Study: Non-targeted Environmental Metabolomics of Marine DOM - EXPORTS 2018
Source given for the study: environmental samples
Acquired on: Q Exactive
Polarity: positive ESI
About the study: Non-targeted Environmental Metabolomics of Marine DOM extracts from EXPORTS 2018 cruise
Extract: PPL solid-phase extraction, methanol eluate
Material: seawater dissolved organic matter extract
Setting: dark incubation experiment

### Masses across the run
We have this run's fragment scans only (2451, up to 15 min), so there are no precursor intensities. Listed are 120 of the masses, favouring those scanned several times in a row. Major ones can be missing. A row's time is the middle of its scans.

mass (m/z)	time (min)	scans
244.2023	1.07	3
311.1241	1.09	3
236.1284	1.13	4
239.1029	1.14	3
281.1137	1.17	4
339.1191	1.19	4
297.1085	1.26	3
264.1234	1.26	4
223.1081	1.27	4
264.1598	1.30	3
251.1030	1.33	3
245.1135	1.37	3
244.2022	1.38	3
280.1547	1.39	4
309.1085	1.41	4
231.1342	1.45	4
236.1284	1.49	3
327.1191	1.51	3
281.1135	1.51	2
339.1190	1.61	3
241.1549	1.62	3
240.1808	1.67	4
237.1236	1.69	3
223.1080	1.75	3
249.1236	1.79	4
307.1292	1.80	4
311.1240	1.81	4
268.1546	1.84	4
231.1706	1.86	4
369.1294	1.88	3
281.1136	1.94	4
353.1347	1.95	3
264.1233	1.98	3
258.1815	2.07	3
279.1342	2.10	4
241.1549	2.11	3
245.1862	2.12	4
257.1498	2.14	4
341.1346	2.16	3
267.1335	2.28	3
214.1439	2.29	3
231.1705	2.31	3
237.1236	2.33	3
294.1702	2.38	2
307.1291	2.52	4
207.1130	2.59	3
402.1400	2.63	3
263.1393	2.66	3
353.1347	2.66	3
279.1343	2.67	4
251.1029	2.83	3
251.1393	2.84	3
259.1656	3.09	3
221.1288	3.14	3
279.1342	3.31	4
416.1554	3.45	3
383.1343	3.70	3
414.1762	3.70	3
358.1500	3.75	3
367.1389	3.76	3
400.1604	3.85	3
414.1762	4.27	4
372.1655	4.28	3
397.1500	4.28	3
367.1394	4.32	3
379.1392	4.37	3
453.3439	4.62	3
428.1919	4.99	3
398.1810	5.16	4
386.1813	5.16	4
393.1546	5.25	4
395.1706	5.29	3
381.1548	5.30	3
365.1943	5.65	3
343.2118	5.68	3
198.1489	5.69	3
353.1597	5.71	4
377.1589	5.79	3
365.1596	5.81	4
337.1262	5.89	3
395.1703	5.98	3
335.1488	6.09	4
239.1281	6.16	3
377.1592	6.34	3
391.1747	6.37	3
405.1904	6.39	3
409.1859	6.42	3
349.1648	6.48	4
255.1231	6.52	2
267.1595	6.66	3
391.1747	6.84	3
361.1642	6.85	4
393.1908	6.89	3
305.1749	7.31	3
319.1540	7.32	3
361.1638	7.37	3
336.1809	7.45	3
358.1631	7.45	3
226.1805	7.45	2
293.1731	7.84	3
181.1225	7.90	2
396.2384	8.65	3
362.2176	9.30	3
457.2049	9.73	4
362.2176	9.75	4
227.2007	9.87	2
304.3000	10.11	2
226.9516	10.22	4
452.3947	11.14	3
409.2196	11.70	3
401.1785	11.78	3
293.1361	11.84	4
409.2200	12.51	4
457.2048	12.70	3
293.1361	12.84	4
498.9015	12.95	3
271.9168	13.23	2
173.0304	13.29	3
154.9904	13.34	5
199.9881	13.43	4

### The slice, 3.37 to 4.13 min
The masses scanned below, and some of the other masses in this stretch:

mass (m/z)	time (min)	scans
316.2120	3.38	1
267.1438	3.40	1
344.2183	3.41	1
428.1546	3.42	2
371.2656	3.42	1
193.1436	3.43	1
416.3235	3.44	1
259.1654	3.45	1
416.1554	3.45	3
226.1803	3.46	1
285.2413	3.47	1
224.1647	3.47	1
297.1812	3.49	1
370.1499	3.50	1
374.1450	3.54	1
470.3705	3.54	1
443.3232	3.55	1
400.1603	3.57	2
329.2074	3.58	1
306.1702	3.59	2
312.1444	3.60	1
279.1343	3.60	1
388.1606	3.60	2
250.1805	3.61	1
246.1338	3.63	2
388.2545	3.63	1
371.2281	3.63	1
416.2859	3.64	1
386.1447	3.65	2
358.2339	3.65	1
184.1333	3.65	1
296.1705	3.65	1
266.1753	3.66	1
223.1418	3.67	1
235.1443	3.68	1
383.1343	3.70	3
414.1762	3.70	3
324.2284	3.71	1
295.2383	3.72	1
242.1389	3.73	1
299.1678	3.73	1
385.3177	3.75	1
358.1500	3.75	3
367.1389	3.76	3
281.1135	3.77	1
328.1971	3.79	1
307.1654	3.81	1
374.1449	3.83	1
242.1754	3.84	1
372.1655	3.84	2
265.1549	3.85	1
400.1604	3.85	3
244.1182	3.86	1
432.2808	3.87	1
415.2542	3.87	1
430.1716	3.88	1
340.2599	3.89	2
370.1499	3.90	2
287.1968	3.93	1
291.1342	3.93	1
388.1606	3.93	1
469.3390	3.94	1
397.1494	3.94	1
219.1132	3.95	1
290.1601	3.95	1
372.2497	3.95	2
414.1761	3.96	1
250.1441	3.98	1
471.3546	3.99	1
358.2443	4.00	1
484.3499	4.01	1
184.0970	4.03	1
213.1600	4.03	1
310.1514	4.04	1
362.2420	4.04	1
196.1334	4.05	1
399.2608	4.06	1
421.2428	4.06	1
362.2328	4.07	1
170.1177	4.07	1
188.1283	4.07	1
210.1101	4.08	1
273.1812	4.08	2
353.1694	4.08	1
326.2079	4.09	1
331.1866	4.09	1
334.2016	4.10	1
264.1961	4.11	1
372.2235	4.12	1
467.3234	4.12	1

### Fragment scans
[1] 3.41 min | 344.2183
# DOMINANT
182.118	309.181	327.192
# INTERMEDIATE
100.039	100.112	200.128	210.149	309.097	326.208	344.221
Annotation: Likely formula C16H29N3O5 ([M+H]+, ion C16H30N3O5+). Confidence 0.94.
Assigned peaks: 100.039 = C4H6NO2+ | 100.112 = C6H14N+ | 182.118 = C10H16NO2+ | 200.128 = C10H18NO3+ | 210.149 = C12H20NO2+ | 309.181 = C16H25N2O4+ | 326.208 = C16H28N3O4+ | 327.192 = C16H27N2O5+ | 344.221 = C16H30N3O5+ precursor

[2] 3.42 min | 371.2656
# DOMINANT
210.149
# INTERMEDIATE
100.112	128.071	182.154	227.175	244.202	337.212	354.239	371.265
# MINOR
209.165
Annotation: Composition C18H35N4O4+; not identified further. Confidence 1.00.
Assigned peaks: 100.112 = C6H14N+ | 128.071 = C6H10NO2+ | 182.154 = C11H20NO+ | 209.165 = C12H21N2O+ | 210.149 = C12H20NO2+ | 227.175 = C12H23N2O2+ | 244.202 = C12H26N3O2+ | 354.239 = C18H32N3O4+ | 371.265 = C18H35N4O4+ precursor

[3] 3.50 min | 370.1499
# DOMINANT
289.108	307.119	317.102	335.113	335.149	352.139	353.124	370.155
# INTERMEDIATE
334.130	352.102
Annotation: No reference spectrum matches. Formula candidates: C17H24NO8+, score 0.89. Under C17H24NO8+: fragments: 353.124 C17H21O8+, 352.139 C17H22NO7+, 335.113 C17H19O7+, 317.102 C17H17O6+, 307.119 C16H19O6+, 289.108 C16H17O5+. Neutral losses: NH3 to 353.124, H2O to 352.139, H2O + NH3 to 335.113.

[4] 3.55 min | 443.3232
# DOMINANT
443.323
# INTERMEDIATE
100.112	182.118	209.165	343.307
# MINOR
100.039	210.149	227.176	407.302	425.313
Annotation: Likely formula C22H42N4O5 ([M+H]+, ion C22H43N4O5+). Confidence 0.97. Likely class: Fatty Acyls.
Assigned peaks: 100.039 = C4H6NO2+ | 100.112 = C6H14N+ | 182.118 = C10H16NO2+ | 209.165 = C12H21N2O+ | 210.149 = C12H20NO2+ | 227.176 = C12H23N2O2+ | 343.307 = C18H39N4O2+ | 407.302 = C22H39N4O3+ | 425.313 = C22H41N4O4+ | 443.323 = C22H43N4O5+ precursor
Candidates for C22H42N4O5 [M+H]+, with the chance of each: NCCCCCCNC(=O)CCCCC(=O)NCCCCCCNC(=O)CCC(=O)O (in silico) (0.15) | not listed (0.85)

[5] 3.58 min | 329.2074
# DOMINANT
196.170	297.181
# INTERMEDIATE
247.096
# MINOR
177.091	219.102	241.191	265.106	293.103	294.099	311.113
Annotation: Best ion formula, uncertain: C16H29N2O5+. May be an in-source fragment. Confidence 0.82.
Assigned peaks: 177.091 = C11H13O2+ | 196.170 = C12H22NO+ | 219.102 = C13H15O3+ | 241.191 = C13H25N2O2+ | 297.181 = C15H25N2O4+

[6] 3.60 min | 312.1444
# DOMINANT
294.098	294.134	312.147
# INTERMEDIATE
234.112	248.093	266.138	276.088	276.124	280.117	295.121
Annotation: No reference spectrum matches. No confident formula. Neutral losses: H2O to 294.134, CH4O to 280.117, 2 H2O to 276.124, CH2O2 to 266.138.

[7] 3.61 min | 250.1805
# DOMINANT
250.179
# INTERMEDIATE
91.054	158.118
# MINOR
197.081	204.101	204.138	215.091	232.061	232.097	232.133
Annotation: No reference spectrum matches. Formula candidates: C15H24NO2+, score 0.88. The first would be C15H23NO2 as [M+H]+. Under C15H24NO2+: assigned product ions: 204.138 C13H18NO+, 158.118 C8H16NO2+, 91.054 C7H7+.

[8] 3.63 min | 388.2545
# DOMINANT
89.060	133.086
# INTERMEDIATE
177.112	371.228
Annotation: Octaethylene glycol, OCCOCCOCCOCCOCCOCCOCCOCCO; C16H34O9, [M+NH4]+. No standard was run. Confidence 0.91. Likely class: Organooxygen compounds.
Assigned peaks: 89.060 = C4H9O2+ (*CCOCCO) | 133.086 = C6H13O3+ (*CCOCCOCCO) | 177.112 = C8H17O4+ (*CCOCCOCCOCCO) | 371.228 = C16H35O9+
Candidates for C16H34O9 [M+NH4]+, with the chance of each: Octaethylene glycol, OCCOCCOCCOCCOCCOCCOCCOCCO (0.91) | not listed (0.09)

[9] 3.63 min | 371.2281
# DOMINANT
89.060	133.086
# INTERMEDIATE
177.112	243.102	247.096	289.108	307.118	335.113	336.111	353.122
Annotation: Elutes with scan 8, and the two masses fit one molecule, C16H34O9, as [M+NH4]+ there and [M+H]+ here. [M+H]+ of C16H34O9; best candidate, uncertain: Octaethylene glycol, OCCOCCOCCOCCOCCOCCOCCOCCO. Confidence 0.62.
Assigned peaks: 89.060 = C4H9O2+ | 133.086 = C6H13O3+ | 177.112 = C8H17O4+
Candidates for C16H34O9 [M+H]+, with the chance of each: Octaethylene glycol, OCCOCCOCCOCCOCCOCCOCCOCCO (0.62) | not listed (0.38)

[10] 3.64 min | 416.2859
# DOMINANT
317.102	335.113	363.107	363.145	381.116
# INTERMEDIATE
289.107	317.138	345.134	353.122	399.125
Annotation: Best ion formula, uncertain: C18H42NO9+. Much of the strong signal is not assigned to this ion.

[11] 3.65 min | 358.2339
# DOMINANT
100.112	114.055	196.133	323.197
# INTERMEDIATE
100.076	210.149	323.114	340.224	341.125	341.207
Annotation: Likely formula C17H31N3O5 ([M+H]+, ion C17H32N3O5+). Confidence 0.72.
Assigned peaks: 100.076 = C5H10NO+ | 100.112 = C6H14N+ | 114.055 = C5H8NO2+ | 196.133 = C11H18NO2+ | 210.149 = C12H20NO2+ | 323.197 = C17H27N2O4+ | 340.224 = C17H30N3O4+ | 341.207 = C17H29N2O5+

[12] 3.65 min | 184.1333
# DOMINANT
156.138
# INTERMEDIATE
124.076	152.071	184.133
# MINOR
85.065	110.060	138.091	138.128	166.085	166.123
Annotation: Composition C10H18NO2+; not identified further. Confidence 1.00.
Assigned peaks: 85.065 = C5H9O+ | 110.060 = C6H8NO+ | 124.076 = C7H10NO+ | 138.091 = C8H12NO+ | 138.128 = C9H16N+ | 156.138 = C9H18NO+ | 166.123 = C10H16NO+ | 184.133 = C10H18NO2+ precursor

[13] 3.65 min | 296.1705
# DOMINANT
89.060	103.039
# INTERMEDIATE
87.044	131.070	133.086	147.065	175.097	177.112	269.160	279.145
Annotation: [M+NH4]+ of C12H22O7; best candidate, uncertain: 1,4,7,10,13,16-hexaoxacyclooctadecan-2-one, O=C1COCCOCCOCCOCCOCCO1. Confidence 0.65.
Assigned peaks: 87.044 = C4H7O2+ | 89.060 = C4H9O2+ | 103.039 = C4H7O3+ | 131.070 = C6H11O3+ | 133.086 = C6H13O3+ | 147.065 = C6H11O4+ | 175.097 = C8H15O4+ | 177.112 = C8H17O4+ | 269.160 = C11H25O7+ | 279.145 = C12H23O7+
Candidates for C12H22O7 [M+NH4]+, with the chance of each: 1,4,7,10,13,16-hexaoxacyclooctadecan-2-one, O=C1COCCOCCOCCOCCOCCO1 (0.65) | not listed (0.35)

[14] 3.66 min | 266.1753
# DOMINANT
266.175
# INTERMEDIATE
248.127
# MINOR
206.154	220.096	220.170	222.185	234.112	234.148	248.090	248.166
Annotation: Composition C15H24NO3+; not identified further. Confidence 0.96.
Assigned peaks: 206.154 = C13H20NO+ | 220.170 = C14H22NO+ | 222.185 = C14H24NO+ | 234.148 = C14H20NO2+ | 266.175 = C15H24NO3+ precursor

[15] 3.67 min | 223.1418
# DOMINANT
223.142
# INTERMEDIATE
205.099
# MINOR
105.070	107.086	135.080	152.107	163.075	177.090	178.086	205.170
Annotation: Composition C10H20N2NaO2+; not identified further. Another ion of the same compound would help confirm this.

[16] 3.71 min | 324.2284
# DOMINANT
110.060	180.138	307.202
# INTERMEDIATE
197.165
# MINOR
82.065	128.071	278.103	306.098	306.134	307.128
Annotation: Composition C17H30N3O3+; not identified further. Confidence 0.97.
Assigned peaks: 82.065 = C5H8N+ | 110.060 = C6H8NO+ | 128.071 = C6H10NO2+ | 180.138 = C11H18NO+ | 197.165 = C11H21N2O+ | 307.202 = C17H27N2O3+

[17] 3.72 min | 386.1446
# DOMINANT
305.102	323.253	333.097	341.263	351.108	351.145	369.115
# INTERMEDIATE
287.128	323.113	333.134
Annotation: Likely formula C17H20O9 ([M+NH4]+, ion C17H24NO9+). Confidence 0.89.
Assigned peaks: 305.102 = C16H17O6+ | 323.113 = C16H19O7+ | 333.097 = C17H17O7+ | 351.108 = C17H19O8+

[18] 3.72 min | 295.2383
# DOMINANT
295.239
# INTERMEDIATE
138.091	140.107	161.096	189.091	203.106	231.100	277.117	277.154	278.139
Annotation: Best ion formula, uncertain: C17H31N2O2+.

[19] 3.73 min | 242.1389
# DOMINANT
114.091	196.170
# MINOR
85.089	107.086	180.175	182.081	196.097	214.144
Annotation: Best ion formula, uncertain: C12H20NO4+.

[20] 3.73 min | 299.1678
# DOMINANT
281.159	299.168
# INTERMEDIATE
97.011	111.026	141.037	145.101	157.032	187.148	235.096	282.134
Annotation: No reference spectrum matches. No confident formula. Neutral losses: H2O to 281.159.

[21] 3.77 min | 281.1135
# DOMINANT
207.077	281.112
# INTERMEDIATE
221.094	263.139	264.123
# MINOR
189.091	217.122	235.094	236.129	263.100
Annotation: Likely formula C13H16N2O5 ([M+H]+, ion C13H17N2O5+). Confidence 0.85.
Assigned peaks: 189.091 = C12H13O2+ | 207.077 = C10H11N2O3+ | 281.112 = C13H17N2O5+ precursor

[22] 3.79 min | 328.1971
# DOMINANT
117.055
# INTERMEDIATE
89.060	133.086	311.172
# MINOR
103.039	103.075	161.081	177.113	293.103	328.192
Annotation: [M+NH4]+ of C13H26O8; a weak lead is COC(=O)COCCOCCOCCOCCOCCO or something close to it. Confidence 0.52.
Assigned peaks: 89.060 = C4H9O2+ | 103.039 = C4H7O3+ | 103.075 = C5H11O2+ | 117.055 = C5H9O3+ | 133.086 = C6H13O3+ | 161.081 = C7H13O4+ | 177.113 = C8H17O4+
Candidates for C13H26O8 [M+NH4]+, with the chance of each: COC(=O)COCCOCCOCCOCCOCCO (0.24) | not listed (0.76)

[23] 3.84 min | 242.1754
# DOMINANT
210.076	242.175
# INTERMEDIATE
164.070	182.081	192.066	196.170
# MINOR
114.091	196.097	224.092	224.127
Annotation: Best ion formula, uncertain: C13H24NO3+. Much of the strong signal is not assigned to this ion.

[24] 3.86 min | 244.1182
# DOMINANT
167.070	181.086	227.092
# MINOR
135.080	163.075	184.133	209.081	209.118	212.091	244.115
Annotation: Likely formula C11H14O5 ([M+NH4]+, ion C11H18NO5+). Confidence 0.86.
Assigned peaks: 135.080 = C9H11O+ | 163.075 = C10H11O2+ | 167.070 = C9H11O3+ | 181.086 = C10H13O3+ | 209.081 = C11H13O4+ | 212.091 = C10H14NO4+ | 227.092 = C11H15O5+ | 244.115 = C11H18NO5+ precursor

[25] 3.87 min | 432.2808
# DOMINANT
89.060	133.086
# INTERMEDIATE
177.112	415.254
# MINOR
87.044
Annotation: [M+NH4]+ of C18H38O10, probably Nonaethylene glycol, OCCOCCOCCOCCOCCOCCOCCOCCOCCO. Confidence 0.88.
Assigned peaks: 87.044 = C4H7O2+ | 89.060 = C4H9O2+ (*CCOCCO) | 133.086 = C6H13O3+ (*CCOCCOCCO) | 177.112 = C8H17O4+ (*CCOCCOCCOCCO) | 415.254 = C18H39O10+
Candidates for C18H38O10 [M+NH4]+, with the chance of each: Nonaethylene glycol, OCCOCCOCCOCCOCCOCCOCCOCCOCCO (0.88) | not listed (0.12)

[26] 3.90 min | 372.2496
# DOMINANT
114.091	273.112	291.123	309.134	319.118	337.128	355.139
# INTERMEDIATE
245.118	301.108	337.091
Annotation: Composition C18H34N3O5+; not identified further. A better scan would help confirm this. Much of the strong signal is not assigned to this ion.

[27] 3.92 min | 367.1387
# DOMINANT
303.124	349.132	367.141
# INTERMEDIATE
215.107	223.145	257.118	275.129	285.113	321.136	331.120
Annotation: Likely formula C18H22O8 ([M+H]+, ion C18H23O8+). Confidence 0.94.
Assigned peaks: 215.107 = C14H15O2+ | 257.118 = C16H17O3+ | 275.129 = C16H19O4+ | 285.113 = C17H17O4+ | 303.124 = C17H19O5+ | 367.141 = C18H23O8+ precursor

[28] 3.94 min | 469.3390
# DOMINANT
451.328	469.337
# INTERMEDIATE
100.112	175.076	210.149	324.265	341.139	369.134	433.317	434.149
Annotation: Best ion formula, uncertain: C24H45N4O5+. Confidence 0.77.
Assigned peaks: 100.112 = C6H14N+ | 175.076 = C11H11O2+ | 210.149 = C12H20NO2+ | 324.265 = C18H34N3O2+ | 433.317 = C24H41N4O3+ | 451.328 = C24H43N4O4+ | 469.337 = C24H45N4O5+ precursor

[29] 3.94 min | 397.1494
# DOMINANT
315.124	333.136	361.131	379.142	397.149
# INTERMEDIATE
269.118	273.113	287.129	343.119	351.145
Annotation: Likely formula C19H24O9 ([M+H]+, ion C19H25O9+). Confidence 0.96.
Assigned peaks: 269.118 = C17H17O3+ | 273.113 = C16H17O4+ | 315.124 = C18H19O5+ | 351.145 = C18H23O7+ | 397.149 = C19H25O9+ precursor

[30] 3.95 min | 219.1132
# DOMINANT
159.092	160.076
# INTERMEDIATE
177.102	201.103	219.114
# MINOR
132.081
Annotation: [M+H]+ of C12H14N2O2; a weak lead is N-Acetylserotonin, CC(=O)NCCc1c[nH]c2ccc(O)cc12 or something close to it. Confidence 0.52. Likely class: Indoles and derivatives.
Assigned peaks: 132.081 = C9H10N+ | 159.092 = C10H11N2+ | 160.076 = C10H10NO+ | 177.102 = C10H13N2O+ | 201.103 = C12H13N2O+ | 219.114 = C12H15N2O2+ precursor
Candidates for C12H14N2O2 [M+H]+, with the chance of each: N-Acetylserotonin, CC(=O)NCCc1c[nH]c2ccc(O)cc12 (0.10) | N-[2-(2-oxo-1,3-dihydroindol-3-yl)ethyl]acetamide, CC(=O)NCCC1C(=O)Nc2ccccc21 (0.09) | 1-acetyl-1,2,3,3a,8,8ahexahydropyrrolo[2,3-b]indol-3a-ol, CC(=O)N1CCC2(O)c3ccccc3NC12 (0.04) | not listed (0.77)

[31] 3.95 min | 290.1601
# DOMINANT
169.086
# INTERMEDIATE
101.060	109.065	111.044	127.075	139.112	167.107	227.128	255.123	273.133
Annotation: Composition C13H24NO6+; not identified further. Confidence 0.99.
Assigned peaks: 101.060 = C5H9O2+ | 109.065 = C7H9O+ | 111.044 = C6H7O2+ | 127.075 = C7H11O2+ | 139.112 = C9H15O+ | 167.107 = C10H15O2+ | 169.086 = C9H13O3+ | 227.128 = C12H19O4+ | 255.123 = C13H19O5+ | 273.133 = C13H21O6+

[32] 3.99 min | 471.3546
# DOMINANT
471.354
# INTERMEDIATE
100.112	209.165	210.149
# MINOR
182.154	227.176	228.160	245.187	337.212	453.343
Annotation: [M+H]+ of C24H46N4O5; a weak lead is NCCCCCCNC(=O)CCCCC(=O)NCCCCCCNC(=O)CCCCC(=O)O or something close to it. Confidence 0.52.
Assigned peaks: 100.112 = C6H14N+ | 182.154 = C11H20NO+ | 209.165 = C12H21N2O+ | 210.149 = C12H20NO2+ | 227.176 = C12H23N2O2+ | 228.160 = C12H22NO3+ | 245.187 = C12H25N2O3+ | 453.343 = C24H45N4O4+ | 471.354 = C24H47N4O5+ precursor
Candidates for C24H46N4O5 [M+H]+, with the chance of each: NCCCCCCNC(=O)CCCCC(=O)NCCCCCCNC(=O)CCCCC(=O)O (0.40) | not listed (0.60)

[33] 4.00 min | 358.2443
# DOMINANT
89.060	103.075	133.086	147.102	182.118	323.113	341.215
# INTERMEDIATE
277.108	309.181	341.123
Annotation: Best ion formula, uncertain: C15H36NO8+. Confidence 0.79.
Assigned peaks: 89.060 = C4H9O2+ | 103.075 = C5H11O2+ | 133.086 = C6H13O3+ | 147.102 = C7H15O3+ | 182.118 = C10H16NO2+

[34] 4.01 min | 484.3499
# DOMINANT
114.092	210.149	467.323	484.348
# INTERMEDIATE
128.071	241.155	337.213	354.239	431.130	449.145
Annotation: Likely formula C24H45N5O5 ([M+H]+, ion C24H46N5O5+). Confidence 0.93.
Assigned peaks: 114.092 = C6H12NO+ | 128.071 = C6H10NO2+ | 210.149 = C12H20NO2+ | 241.155 = C12H21N2O3+ | 337.213 = C18H29N2O4+ | 354.239 = C18H32N3O4+ | 467.323 = C24H43N4O5+ | 484.348 = C24H46N5O5+ precursor

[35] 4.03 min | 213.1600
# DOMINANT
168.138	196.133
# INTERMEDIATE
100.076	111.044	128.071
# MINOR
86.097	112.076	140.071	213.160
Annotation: Composition C11H21N2O2+; not identified further. Confidence 1.00.
Assigned peaks: 86.097 = C5H12N+ | 100.076 = C5H10NO+ | 111.044 = C6H7O2+ | 112.076 = C6H10NO+ | 128.071 = C6H10NO2+ | 140.071 = C7H10NO2+ | 168.138 = C10H18NO+ | 196.133 = C11H18NO2+ | 213.160 = C11H21N2O2+ precursor

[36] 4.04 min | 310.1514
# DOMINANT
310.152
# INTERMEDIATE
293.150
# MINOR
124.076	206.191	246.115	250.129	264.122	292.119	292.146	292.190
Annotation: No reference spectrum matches. No confident formula. Neutral losses: C2H4O2 to 250.129. By mass alone: 124.076 C7H10NO+.

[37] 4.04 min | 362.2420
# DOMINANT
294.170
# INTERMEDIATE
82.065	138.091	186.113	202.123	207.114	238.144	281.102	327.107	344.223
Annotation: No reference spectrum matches. No confident formula. By mass alone: 138.091 C8H12NO+, 82.065 C5H8N+.

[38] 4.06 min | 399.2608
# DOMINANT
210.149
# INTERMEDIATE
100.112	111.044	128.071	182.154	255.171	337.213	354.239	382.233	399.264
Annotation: Likely formula C19H34N4O5 ([M+H]+, ion C19H35N4O5+). Confidence 0.84.
Assigned peaks: 100.112 = C6H14N+ | 111.044 = C6H7O2+ | 128.071 = C6H10NO2+ | 182.154 = C11H20NO+ | 210.149 = C12H20NO2+ | 255.171 = C13H23N2O3+ | 337.213 = C18H29N2O4+ | 354.239 = C18H32N3O4+ | 382.233 = C19H32N3O5+ | 399.264 = C19H35N4O5+ precursor

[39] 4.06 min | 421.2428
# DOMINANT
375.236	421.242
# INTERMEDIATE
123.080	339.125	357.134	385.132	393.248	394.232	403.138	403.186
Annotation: Elutes with scan 38, and together they fit one molecule, C19H34N4O5, as [M+H]+ there and [M+Na]+ here. That would make the ion C19H34N4NaO5+.

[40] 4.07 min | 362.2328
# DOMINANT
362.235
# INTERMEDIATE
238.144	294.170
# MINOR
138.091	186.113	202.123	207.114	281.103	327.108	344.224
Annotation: Likely formula C21H31NO4 ([M+H]+, ion C21H32NO4+). Confidence 0.80.
Assigned peaks: 138.091 = C8H12NO+ | 186.113 = C9H16NO3+ | 202.123 = C13H16NO+ | 238.144 = C13H20NO3+ | 294.170 = C16H24NO4+ | 362.235 = C21H32NO4+ precursor

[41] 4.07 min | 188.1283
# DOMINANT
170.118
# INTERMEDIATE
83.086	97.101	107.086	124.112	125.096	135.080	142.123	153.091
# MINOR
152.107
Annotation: [M+H]+ of C9H17NO3; best candidate, uncertain: 9-amino-9-oxononanoic acid, NC(=O)CCCCCCCC(=O)O. Confidence 0.53.
Assigned peaks: 83.086 = C6H11+ | 97.101 = C7H13+ | 107.086 = C8H11+ | 124.112 = C8H14N+ | 125.096 = C8H13O+ | 135.080 = C9H11O+ | 142.123 = C8H16NO+ | 152.107 = C9H14NO+ | 153.091 = C9H13O2+ | 170.118 = C9H16NO2+
Candidates for C9H17NO3 [M+H]+, with the chance of each: 9-amino-9-oxononanoic acid, NC(=O)CCCCCCCC(=O)O (0.53) | 8-amino-7-oxononanoic acid, CC(N)C(=O)CCCCCC(=O)O (0.07) | 8-amino-2-methyl-8-oxooctanoic acid, CC(CCCCCC(N)=O)C(=O)O (0.05) | not listed (0.35)

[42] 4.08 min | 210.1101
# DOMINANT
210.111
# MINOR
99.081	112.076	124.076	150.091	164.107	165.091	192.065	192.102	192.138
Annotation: Appears at about the same time as scan 41, and the two masses fit one molecule, C9H17NO3, as [M+H]+ there and [M+Na]+ here. The ion is then C9H17NNaO3+.
Assigned peaks: 99.081 = C6H11O+ | 112.076 = C6H10NO+ | 124.076 = C7H10NO+ | 150.091 = C9H12NO+ | 210.111 = C9H17NNaO3+ precursor

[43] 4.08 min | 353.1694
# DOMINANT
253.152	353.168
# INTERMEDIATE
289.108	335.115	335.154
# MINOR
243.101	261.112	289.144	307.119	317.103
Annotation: Best ion formula, uncertain: C15H26N2NaO6+. Confidence 0.70.
Assigned peaks: 253.152 = C11H22N2NaO3+ | 261.112 = C15H17O4+ | 353.168 = C15H26N2NaO6+ precursor

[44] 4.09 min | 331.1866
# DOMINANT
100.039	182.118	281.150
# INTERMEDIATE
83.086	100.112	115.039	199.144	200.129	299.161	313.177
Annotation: Likely formula C15H26N2O6 ([M+H]+, ion C15H27N2O6+). Confidence 0.96.
Assigned peaks: 83.086 = C6H11+ | 100.039 = C4H6NO2+ | 100.112 = C6H14N+ | 115.039 = C5H7O3+ | 182.118 = C10H16NO2+ | 199.144 = C10H19N2O2+ | 200.129 = C10H18NO3+ | 281.150 = C14H21N2O4+ | 299.161 = C14H23N2O5+ | 313.177 = C15H25N2O5+

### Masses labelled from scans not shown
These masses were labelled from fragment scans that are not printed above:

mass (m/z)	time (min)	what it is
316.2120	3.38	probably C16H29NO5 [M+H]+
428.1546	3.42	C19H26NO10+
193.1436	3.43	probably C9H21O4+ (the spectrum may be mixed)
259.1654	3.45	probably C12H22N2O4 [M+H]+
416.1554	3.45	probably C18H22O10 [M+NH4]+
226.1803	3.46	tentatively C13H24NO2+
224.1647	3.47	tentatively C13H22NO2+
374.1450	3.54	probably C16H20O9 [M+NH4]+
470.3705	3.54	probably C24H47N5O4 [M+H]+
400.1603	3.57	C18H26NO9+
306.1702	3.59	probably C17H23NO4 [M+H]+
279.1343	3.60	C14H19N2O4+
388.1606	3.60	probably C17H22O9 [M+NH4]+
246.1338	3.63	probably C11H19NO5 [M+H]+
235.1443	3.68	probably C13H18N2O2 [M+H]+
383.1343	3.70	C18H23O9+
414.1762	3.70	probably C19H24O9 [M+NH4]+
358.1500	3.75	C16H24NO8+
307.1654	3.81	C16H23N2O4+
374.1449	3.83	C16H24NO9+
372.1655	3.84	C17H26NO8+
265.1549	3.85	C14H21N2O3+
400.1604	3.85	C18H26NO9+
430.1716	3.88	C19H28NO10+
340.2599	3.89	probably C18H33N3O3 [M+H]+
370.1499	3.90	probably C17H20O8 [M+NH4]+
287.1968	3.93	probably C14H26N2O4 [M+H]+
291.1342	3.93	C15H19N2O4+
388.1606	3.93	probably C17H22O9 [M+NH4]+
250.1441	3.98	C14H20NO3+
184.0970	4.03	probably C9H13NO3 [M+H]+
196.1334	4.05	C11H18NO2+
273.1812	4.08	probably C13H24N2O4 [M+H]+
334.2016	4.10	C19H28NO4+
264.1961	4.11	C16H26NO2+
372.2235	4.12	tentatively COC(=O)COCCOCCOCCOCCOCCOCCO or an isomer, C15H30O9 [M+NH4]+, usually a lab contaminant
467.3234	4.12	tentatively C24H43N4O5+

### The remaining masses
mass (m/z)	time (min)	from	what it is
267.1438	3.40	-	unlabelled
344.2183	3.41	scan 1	probably C16H29N3O5 [M+H]+
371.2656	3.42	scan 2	C18H35N4O4+
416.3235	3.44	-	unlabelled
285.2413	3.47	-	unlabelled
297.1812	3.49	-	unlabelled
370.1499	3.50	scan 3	unlabelled
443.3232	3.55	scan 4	probably C22H42N4O5 [M+H]+
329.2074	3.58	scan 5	tentatively C16H29N2O5+
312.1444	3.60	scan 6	unlabelled
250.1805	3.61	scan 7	unlabelled
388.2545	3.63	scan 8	Octaethylene glycol, C16H34O9 [M+NH4]+, usually a lab contaminant
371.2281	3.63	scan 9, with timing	probably [M+H]+ of the molecule that gives 388.2545 (Octaethylene glycol), usually a lab contaminant
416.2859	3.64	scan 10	tentatively C18H42NO9+ (the spectrum may be mixed)
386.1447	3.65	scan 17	probably C17H20O9 [M+NH4]+
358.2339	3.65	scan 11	probably C17H31N3O5 [M+H]+
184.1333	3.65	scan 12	C10H18NO2+
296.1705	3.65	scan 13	tentatively 1,4,7,10,13,16-hexaoxacyclooctadecan-2-one, C12H22O7 [M+NH4]+, usually a lab contaminant
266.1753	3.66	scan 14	C15H24NO3+
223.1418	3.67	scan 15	probably C10H20N2NaO2+
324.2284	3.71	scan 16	C17H30N3O3+
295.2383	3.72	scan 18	tentatively C17H31N2O2+
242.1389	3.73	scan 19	tentatively C12H20NO4+
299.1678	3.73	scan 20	unlabelled
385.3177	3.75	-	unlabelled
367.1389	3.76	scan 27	probably C18H22O8 [M+H]+
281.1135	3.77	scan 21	probably C13H16N2O5 [M+H]+
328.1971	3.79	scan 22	tentatively COC(=O)COCCOCCOCCOCCOCCO or an isomer, C13H26O8 [M+NH4]+, usually a lab contaminant
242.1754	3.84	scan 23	tentatively C13H24NO3+ (the spectrum may be mixed)
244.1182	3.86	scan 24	probably C11H14O5 [M+NH4]+
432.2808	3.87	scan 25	likely Nonaethylene glycol, C18H38O10 [M+NH4]+, usually a lab contaminant
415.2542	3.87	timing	probably [M+H]+ of the molecule that gives 432.2808 (likely Nonaethylene glycol), usually a lab contaminant
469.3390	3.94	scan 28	tentatively C24H45N4O5+
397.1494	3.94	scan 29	probably C19H24O9 [M+H]+
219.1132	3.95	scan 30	tentatively N-Acetylserotonin or an isomer, C12H14N2O2 [M+H]+
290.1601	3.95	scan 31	C13H24NO6+
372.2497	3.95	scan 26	probably C18H34N3O5+ (the spectrum may be mixed)
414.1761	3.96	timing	probably [M+NH4]+ of the molecule that gives 397.1494 (C19H24O9)
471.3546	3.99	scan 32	tentatively NCCCCCCNC(=O)CCCCC(=O)NCCCCCCNC(=O)CCCCC(=O)O or an isomer, C24H46N4O5 [M+H]+, usually a lab contaminant
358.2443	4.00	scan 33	tentatively C15H36NO8+
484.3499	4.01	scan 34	probably C24H45N5O5 [M+H]+
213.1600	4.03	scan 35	C11H21N2O2+
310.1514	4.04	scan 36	unlabelled
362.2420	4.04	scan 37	unlabelled
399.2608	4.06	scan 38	probably C19H34N4O5 [M+H]+
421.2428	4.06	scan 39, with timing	probably [M+Na]+ of the molecule that gives 399.2608 (C19H34N4O5)
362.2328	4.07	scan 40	probably C21H31NO4 [M+H]+
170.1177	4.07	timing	probably [M+H-H2O]+ of the molecule that gives 188.1283 (tentatively 9-amino-9-oxononanoic acid)
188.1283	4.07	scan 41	tentatively 9-amino-9-oxononanoic acid, C9H17NO3 [M+H]+
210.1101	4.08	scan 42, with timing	probably [M+Na]+ of the molecule that gives 188.1283 (tentatively 9-amino-9-oxononanoic acid)
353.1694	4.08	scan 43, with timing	probably [M+Na]+ of the molecule that gives 331.1866 (C15H26N2O6)
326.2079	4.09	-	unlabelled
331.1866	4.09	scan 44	probably C15H26N2O6 [M+H]+

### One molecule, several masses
- At 3.63 min, 2 masses probably come from one molecule, Octaethylene glycol (C16H34O9), usually a lab contaminant: 388.2545 [M+NH4]+ and 371.2281 [M+H]+.
- At 3.87 min, 2 masses probably come from one molecule, likely Nonaethylene glycol (C18H38O10), usually a lab contaminant: 432.2808 [M+NH4]+ and 415.2542 [M+H]+.
- At 3.94 min, 2 masses probably come from one molecule, C19H24O9: 397.1494 [M+H]+ and 414.1761 [M+NH4]+.
- At 4.06 min, 2 masses probably come from one molecule, C19H34N4O5: 399.2608 [M+H]+ and 421.2428 [M+Na]+.
- At 4.07 min, 3 masses probably come from one molecule, tentatively 9-amino-9-oxononanoic acid (C9H17NO3): 188.1283 [M+H]+, 210.1101 [M+Na]+ and 170.1177 [M+H-H2O]+.
- At 4.09 min, 2 masses probably come from one molecule, C15H26N2O6: 331.1866 [M+H]+ and 353.1694 [M+Na]+.